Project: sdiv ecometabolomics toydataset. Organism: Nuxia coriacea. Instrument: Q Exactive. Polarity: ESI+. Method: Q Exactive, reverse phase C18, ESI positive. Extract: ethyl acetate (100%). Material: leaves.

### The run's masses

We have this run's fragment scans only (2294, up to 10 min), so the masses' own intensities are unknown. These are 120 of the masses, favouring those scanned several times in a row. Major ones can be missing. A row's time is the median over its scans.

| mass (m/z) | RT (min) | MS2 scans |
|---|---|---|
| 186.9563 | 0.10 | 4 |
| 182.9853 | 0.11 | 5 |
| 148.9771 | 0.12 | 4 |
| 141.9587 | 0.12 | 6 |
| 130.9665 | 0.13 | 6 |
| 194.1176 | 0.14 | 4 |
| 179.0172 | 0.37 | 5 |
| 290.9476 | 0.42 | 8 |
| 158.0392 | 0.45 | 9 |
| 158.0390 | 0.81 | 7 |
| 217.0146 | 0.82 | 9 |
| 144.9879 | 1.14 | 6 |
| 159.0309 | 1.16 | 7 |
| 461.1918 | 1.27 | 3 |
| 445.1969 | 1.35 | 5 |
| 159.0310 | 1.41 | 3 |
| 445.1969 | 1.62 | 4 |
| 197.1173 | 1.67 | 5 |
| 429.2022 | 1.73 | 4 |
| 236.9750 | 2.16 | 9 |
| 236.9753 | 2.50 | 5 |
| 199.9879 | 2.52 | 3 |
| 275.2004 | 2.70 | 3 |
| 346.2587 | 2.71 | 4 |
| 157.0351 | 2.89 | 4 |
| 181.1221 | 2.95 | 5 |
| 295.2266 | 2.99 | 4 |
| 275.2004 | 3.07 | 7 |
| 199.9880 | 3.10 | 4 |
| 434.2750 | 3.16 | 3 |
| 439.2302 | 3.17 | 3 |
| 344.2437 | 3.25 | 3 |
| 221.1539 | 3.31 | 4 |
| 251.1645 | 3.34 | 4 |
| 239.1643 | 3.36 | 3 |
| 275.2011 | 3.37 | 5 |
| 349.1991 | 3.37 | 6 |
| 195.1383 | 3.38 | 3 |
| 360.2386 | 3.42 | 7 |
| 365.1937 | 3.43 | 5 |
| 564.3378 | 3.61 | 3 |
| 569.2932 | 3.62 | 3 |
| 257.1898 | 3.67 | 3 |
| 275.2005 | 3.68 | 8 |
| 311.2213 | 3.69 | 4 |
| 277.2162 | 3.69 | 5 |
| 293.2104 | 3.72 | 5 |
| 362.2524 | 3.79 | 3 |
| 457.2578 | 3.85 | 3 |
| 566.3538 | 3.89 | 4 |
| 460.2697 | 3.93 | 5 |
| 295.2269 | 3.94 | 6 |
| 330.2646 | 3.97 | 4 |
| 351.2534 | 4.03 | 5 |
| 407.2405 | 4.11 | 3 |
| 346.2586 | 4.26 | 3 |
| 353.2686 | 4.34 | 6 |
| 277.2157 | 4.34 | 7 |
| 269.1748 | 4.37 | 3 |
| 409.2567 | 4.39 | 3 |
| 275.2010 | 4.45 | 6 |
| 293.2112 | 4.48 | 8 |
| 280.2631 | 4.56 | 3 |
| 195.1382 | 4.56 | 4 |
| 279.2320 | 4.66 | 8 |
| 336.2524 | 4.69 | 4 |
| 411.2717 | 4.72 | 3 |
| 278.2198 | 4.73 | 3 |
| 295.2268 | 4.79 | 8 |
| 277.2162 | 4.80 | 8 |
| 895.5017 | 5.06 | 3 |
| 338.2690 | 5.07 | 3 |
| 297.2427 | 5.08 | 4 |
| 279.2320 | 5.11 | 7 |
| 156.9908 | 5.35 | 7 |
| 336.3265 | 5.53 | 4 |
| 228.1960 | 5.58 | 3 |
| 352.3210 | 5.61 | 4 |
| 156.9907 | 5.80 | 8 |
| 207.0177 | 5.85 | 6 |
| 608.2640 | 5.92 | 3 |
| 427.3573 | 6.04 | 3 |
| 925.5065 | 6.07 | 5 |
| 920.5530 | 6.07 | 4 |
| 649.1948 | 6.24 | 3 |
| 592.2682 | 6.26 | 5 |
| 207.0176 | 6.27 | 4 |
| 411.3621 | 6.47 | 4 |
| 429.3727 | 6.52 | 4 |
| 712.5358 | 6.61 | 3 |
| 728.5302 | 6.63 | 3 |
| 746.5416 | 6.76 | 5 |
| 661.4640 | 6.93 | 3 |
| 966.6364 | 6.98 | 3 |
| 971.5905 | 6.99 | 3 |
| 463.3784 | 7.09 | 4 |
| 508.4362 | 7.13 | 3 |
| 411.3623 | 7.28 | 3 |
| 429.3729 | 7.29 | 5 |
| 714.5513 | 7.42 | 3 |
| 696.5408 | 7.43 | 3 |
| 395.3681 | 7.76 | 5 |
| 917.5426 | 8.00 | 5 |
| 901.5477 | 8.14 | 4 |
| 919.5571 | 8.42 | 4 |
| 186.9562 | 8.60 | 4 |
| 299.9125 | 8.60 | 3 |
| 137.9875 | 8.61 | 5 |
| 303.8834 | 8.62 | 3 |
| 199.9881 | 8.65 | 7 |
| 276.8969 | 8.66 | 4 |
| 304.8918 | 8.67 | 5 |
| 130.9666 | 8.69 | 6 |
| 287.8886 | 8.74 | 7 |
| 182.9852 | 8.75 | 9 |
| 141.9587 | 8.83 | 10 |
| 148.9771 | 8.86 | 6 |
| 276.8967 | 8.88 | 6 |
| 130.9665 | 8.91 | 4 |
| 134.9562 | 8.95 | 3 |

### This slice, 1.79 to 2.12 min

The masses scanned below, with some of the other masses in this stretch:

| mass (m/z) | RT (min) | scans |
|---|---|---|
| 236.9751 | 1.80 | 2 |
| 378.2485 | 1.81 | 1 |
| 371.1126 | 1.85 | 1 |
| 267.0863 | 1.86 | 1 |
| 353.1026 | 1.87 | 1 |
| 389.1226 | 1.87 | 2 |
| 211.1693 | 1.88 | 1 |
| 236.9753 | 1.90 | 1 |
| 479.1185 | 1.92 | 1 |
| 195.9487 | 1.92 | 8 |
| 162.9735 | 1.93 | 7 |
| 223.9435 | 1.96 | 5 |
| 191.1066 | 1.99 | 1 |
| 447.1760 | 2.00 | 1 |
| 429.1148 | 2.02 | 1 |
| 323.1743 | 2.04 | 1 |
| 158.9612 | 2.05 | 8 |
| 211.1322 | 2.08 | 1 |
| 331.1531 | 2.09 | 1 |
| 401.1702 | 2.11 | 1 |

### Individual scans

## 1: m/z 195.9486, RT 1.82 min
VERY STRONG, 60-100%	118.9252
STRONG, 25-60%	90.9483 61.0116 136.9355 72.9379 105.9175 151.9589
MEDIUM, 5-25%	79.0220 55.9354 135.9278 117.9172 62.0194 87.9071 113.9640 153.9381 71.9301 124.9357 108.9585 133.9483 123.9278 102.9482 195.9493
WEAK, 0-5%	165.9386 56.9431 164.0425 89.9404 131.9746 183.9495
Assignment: Likely inorganic or metal-containing ion.

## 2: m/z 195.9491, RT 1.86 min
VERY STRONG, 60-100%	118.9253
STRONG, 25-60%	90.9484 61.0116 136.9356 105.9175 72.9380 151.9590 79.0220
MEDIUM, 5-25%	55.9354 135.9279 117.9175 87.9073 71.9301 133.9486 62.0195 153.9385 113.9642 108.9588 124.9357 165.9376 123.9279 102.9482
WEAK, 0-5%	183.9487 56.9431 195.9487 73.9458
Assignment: Likely inorganic or metal-containing ion.

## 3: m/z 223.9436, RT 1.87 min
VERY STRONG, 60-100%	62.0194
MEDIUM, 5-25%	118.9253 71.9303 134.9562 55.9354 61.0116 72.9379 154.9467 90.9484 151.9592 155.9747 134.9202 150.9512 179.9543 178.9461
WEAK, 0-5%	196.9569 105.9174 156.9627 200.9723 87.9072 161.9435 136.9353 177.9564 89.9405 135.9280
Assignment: Likely inorganic or metal-containing ion.

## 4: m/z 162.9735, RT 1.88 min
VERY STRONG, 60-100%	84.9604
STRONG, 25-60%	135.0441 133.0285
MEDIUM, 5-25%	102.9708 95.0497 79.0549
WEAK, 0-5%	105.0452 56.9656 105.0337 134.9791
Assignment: Reads as calcium adduct ion (CaC3H7O3S+).

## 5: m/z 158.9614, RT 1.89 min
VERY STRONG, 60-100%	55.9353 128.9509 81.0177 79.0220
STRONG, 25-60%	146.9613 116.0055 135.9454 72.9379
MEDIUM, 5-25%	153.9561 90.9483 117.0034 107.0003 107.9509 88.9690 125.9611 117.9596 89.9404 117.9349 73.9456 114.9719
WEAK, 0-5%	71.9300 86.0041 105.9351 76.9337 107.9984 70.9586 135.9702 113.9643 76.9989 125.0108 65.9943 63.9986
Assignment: Likely salt cluster ion.

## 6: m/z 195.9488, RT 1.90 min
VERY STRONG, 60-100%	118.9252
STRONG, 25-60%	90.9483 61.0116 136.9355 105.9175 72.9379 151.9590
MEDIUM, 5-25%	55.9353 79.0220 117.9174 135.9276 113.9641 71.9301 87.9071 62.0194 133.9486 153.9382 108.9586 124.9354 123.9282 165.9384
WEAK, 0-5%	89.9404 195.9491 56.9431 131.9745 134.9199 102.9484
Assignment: Likely inorganic or metal-containing ion.

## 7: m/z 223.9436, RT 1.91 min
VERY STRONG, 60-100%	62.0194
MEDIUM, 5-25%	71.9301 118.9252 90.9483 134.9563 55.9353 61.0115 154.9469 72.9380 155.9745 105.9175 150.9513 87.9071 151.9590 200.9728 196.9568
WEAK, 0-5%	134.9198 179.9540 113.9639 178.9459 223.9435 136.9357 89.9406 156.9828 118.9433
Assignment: Likely inorganic or metal-containing ion.

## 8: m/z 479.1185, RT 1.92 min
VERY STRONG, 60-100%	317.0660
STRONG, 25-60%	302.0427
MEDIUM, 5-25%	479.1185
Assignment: The ion is C22H23O12+. Class: Flavonoids.
Annotated peaks:
  302.0427 = C15H10O7+•
  317.0660 = C16H13O7+
  479.1185 = precursor

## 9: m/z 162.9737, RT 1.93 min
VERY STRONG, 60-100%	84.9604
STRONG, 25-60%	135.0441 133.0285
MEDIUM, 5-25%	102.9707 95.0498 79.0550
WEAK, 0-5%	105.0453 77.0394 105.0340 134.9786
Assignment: Reads as calcium adduct ion (CaC3H7O3S+).

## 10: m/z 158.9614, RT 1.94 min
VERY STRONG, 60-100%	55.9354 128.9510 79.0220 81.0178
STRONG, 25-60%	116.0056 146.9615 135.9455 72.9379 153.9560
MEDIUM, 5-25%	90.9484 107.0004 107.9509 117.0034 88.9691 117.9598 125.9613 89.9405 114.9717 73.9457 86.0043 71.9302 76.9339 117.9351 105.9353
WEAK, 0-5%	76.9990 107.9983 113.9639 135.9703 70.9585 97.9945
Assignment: Likely salt cluster ion.

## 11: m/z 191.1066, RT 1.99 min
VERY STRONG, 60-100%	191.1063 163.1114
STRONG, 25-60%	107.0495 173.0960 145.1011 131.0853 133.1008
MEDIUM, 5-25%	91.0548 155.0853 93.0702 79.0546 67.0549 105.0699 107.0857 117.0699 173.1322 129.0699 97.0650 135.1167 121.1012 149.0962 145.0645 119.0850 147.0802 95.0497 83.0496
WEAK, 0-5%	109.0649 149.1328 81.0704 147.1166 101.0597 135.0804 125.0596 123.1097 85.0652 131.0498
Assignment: The ion is C12H15O2+.
Annotated peaks:
  67.0549 = C5H7+
  79.0546 = C6H7+
  81.0704 = C6H9+
  83.0496 = C5H7O+
  91.0548 = C7H7+
  93.0702 = C7H9+ loss of C5H6O2
  95.0497 = C6H7O+ loss of C6H8O
  97.0650 = C6H9O+ loss of C6H6O
  101.0597 = C5H9O2+ loss of C7H6
  105.0699 = C8H9+ loss of C4H6O2
  107.0495 = C7H7O+ loss of C5H8O
  107.0857 = C8H11+ loss of C4H4O2
  109.0649 = C7H9O+ loss of C5H6O
  117.0699 = C9H9+ loss of C3H6O2
  121.1012 = C9H13+ loss of C3H2O2
  125.0596 = C7H9O2+ loss of C5H6
  129.0699 = C10H9+ loss of C2H6O2
  131.0853 = C10H11+ loss of C2H4O2
  133.1008 = C10H13+ loss of C2H2O2
  135.0804 = C9H11O+ loss of C3H4O
  135.1167 = C10H15+ loss of C2O2
  145.0645 = C10H9O+ loss of C2H6O
  145.1011 = C11H13+ loss of CH2O2
  147.0802 = C10H11O+ loss of C2H4O
  147.1166 = C11H15+ loss of CO2
  149.0962 = C10H13O+ loss of C2H2O
  155.0853 = C12H11+ loss of 2 H2O
  173.0960 = C12H13O+ loss of H2O
  191.1063 = precursor

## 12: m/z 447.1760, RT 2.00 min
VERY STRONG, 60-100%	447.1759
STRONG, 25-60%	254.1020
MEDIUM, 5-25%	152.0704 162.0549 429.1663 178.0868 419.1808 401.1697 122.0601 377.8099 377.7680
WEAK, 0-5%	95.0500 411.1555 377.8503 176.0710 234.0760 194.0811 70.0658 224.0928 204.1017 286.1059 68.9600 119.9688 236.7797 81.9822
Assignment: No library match. Ranked ion formulas (unconfirmed): C22H27N2O8+, score 0.88. If right, neutral C22H26N2O8, [M+H]+. Assuming C22H27N2O8+: assigned product ions: 429.1663 C22H25N2O7+, 419.1808 C21H27N2O7+, 411.1555 C22H23N2O6+, 254.1020 C12H16NO5+, 234.0760 C12H12NO4+, 224.0928 C11H14NO4+, 204.1017 C12H14NO2+, 194.0811 C10H12NO3+, 178.0868 C10H12NO2+, 176.0710 C10H10NO2+, 162.0549 C9H8NO2+, 152.0704 C8H10NO2+, 122.0601 C7H8NO+, 95.0500 C6H7O+, 70.0658 C4H8N+. Neutral losses: H2O to 429.1663, 2 H2O to 411.1555.

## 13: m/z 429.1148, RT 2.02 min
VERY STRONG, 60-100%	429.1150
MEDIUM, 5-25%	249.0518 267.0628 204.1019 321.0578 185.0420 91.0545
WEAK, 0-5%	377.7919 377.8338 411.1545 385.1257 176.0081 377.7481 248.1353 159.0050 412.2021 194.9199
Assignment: [M+Na]+ of C20H22O9; probably trichocarpin, O=C(OCc1ccccc1)c1cc(O)ccc1OC1OC(CO)C(O)C(O)C1O or a near isomer.
Annotated peaks:
  91.0545 = C7H7+
  159.0050 = C7H4NaO3+
  185.0420 = C6H10NaO5+
  249.0518 = C14H10NaO3+
  267.0628 = C14H12NaO4+
  321.0578 = C13H14NaO8+
  385.1257 = C19H22NaO7+ loss of CO2
  429.1150 = precursor

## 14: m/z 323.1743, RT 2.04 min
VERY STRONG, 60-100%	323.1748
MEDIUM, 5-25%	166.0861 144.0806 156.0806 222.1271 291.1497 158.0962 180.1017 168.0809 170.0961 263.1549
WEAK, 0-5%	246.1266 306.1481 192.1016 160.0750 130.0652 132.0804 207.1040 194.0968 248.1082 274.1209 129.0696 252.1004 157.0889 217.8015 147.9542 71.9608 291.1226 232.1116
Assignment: The ion is C20H23N2O2+.
Annotated peaks:
  129.0696 = C10H9+
  130.0652 = C9H8N+
  132.0804 = C9H10N+
  144.0806 = C10H10N+
  156.0806 = C11H10N+
  158.0962 = C11H12N+
  166.0861 = C9H12NO2+
  168.0809 = C12H10N+
  180.1017 = C10H14NO2+
  192.1016 = C11H14NO2+
  194.0968 = C14H12N+
  248.1082 = C17H14NO+ loss of C3H9NO
  263.1549 = C18H19N2+ loss of C2H4O2
  291.1497 = C19H19N2O+ loss of CH4O
  323.1748 = precursor

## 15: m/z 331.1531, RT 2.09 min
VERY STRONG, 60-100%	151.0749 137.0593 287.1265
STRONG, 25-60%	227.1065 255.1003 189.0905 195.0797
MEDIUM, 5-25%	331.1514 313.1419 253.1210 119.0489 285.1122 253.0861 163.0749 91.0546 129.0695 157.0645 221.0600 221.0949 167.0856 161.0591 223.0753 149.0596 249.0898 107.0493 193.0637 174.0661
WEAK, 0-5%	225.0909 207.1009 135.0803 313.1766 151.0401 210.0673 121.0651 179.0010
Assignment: Tentative composition C19H23O5+. A better scan would help confirm this.

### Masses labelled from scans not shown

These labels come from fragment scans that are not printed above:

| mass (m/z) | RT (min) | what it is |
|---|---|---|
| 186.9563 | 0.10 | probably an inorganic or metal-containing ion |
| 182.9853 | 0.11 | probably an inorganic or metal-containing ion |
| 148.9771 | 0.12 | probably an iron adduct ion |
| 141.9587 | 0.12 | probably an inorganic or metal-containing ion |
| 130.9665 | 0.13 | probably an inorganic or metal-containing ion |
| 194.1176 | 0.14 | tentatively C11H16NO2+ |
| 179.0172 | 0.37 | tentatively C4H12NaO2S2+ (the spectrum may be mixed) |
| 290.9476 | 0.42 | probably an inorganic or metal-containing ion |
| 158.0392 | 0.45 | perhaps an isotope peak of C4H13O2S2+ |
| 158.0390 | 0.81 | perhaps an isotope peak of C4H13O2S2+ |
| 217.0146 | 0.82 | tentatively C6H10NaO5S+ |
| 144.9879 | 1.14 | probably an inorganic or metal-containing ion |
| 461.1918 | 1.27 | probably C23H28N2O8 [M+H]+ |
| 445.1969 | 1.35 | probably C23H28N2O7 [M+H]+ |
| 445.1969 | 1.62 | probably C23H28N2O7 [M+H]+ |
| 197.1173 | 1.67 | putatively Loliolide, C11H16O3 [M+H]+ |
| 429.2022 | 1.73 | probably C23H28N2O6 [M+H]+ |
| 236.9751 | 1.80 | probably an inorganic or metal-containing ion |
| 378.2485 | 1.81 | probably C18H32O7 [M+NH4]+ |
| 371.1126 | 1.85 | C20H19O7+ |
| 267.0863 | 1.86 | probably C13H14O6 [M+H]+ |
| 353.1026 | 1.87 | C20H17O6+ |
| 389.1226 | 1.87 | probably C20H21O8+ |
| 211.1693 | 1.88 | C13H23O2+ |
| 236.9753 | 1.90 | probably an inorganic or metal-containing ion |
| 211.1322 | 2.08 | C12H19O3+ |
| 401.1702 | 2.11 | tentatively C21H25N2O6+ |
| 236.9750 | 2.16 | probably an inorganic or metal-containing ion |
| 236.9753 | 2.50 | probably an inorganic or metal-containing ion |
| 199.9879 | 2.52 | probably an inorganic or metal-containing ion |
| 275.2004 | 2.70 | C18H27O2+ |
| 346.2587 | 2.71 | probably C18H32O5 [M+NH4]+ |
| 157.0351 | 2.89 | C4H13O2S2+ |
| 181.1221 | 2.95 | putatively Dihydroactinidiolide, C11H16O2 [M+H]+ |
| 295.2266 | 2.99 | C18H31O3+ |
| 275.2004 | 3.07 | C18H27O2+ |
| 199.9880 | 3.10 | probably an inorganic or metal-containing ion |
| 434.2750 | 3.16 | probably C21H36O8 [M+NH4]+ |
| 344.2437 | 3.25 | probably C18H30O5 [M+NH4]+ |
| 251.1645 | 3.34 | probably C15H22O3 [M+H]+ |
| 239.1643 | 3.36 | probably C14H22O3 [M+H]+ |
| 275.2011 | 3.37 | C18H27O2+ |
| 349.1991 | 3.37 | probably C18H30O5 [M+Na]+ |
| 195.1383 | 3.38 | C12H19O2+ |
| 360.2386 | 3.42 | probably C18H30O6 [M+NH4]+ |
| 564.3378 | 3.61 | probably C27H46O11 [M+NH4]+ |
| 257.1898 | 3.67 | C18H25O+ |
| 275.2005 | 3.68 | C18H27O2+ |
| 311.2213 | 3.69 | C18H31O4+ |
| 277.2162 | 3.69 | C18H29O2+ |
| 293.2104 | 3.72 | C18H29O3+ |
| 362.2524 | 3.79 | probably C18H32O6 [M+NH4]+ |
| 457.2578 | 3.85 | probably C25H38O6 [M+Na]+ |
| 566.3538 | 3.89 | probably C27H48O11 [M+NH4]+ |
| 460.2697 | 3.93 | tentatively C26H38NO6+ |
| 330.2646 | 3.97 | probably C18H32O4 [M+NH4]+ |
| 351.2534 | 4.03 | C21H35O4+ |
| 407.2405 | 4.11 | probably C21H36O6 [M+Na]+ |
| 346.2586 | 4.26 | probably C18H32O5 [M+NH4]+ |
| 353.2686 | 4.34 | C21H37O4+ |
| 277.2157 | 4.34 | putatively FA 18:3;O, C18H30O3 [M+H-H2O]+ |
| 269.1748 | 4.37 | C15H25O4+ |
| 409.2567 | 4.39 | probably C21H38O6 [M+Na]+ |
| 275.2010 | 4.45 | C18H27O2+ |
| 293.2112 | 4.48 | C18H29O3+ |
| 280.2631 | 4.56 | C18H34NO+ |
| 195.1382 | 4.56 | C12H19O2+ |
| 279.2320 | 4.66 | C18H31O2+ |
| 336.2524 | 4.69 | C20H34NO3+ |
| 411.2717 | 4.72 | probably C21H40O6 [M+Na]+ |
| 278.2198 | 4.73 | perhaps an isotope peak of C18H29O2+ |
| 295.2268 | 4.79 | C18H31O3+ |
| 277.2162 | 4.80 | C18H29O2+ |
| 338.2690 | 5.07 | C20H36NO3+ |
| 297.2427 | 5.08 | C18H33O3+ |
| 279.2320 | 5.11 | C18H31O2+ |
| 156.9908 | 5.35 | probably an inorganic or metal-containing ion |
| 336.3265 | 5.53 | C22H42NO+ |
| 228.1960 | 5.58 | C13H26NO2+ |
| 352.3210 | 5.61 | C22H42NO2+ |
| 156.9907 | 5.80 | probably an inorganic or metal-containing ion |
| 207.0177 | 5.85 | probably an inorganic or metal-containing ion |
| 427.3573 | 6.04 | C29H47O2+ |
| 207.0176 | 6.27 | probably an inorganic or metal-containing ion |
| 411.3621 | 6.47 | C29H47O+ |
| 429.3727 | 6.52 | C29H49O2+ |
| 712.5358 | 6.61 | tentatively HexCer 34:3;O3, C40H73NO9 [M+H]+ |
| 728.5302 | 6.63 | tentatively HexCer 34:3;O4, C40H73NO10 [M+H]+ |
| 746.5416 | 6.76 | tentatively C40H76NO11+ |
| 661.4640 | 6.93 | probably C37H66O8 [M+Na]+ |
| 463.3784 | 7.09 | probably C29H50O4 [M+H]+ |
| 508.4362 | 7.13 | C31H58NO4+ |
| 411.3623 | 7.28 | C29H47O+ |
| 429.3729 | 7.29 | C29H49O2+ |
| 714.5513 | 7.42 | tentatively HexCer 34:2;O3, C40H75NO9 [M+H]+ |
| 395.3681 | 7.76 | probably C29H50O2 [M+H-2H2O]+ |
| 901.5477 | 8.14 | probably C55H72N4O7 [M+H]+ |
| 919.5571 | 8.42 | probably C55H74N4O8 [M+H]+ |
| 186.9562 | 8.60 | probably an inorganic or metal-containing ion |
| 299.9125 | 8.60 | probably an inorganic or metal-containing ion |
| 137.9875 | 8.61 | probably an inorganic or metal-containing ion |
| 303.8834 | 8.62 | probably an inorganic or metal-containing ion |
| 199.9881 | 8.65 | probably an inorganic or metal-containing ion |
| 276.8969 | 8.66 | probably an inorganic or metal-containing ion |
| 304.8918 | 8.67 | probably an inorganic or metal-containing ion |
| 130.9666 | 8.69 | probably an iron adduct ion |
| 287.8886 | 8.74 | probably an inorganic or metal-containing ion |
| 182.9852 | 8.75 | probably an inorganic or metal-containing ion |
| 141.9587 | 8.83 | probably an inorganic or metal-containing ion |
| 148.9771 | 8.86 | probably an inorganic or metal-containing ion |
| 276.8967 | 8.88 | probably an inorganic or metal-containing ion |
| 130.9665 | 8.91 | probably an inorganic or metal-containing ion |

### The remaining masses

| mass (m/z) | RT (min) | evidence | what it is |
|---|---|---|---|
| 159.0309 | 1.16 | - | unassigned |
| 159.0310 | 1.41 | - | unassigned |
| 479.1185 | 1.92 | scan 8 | C22H23O12+ |
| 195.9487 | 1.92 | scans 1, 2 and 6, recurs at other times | probably an inorganic or metal-containing ion (perhaps background, or a peak's tail) |
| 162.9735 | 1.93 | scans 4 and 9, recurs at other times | probably a calcium adduct ion (perhaps background, or a peak's tail) |
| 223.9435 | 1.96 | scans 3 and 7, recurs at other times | probably an inorganic or metal-containing ion (perhaps background, or a peak's tail) |
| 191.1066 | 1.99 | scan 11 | C12H15O2+ |
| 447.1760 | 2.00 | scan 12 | unassigned |
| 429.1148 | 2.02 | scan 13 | likely trichocarpin or an isomer, C20H22O9 [M+Na]+ |
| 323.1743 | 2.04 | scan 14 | C20H23N2O2+ |
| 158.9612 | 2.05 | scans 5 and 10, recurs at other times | probably a salt cluster ion (perhaps background, or a peak's tail) |
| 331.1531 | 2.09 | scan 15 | tentatively C19H23O5+ |
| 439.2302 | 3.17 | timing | probably [M+Na]+ of the molecule that gives 434.2750 (C21H36O8) |
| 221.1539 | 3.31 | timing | probably [M+H-H2O]+ of the molecule that gives 239.1643 (C14H22O3) |
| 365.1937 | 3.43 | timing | probably [M+Na]+ of the molecule that gives 360.2386 (C18H30O6) |
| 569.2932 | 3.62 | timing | probably [M+Na]+ of the molecule that gives 564.3378 (C27H46O11) |
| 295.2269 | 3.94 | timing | probably [M+H-H2O]+ of the molecule that gives 330.2646 (C18H32O4) |
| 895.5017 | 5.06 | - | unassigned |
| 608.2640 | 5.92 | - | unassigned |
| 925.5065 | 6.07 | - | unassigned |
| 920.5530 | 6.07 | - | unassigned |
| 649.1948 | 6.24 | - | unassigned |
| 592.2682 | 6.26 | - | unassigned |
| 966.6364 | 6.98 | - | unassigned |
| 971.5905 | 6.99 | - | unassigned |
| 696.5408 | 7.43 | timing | probably [M+H-H2O]+ of the molecule that gives 714.5513 (tentatively HexCer 34:2;O3) |
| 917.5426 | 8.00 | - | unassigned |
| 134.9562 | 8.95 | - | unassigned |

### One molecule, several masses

- At 3.16 min, 2 masses probably come from one molecule, C21H36O8: 434.2750 [M+NH4]+ and 439.2302 [M+Na]+.
- At 3.36 min, 2 masses probably come from one molecule, C14H22O3: 239.1643 [M+H]+ and 221.1539 [M+H-H2O]+.
- At 3.42 min, 2 masses probably come from one molecule, C18H30O6: 360.2386 [M+NH4]+ and 365.1937 [M+Na]+.
- At 3.61 min, 2 masses probably come from one molecule, C27H46O11: 564.3378 [M+NH4]+ and 569.2932 [M+Na]+.
- At 3.97 min, 2 masses probably come from one molecule, C18H32O4: 330.2646 [M+NH4]+ and 295.2269 [M+H-H2O]+.
- At 7.42 min, 2 masses probably come from one molecule, tentatively HexCer 34:2;O3 (C40H75NO9): 714.5513 [M+H]+ and 696.5408 [M+H-H2O]+.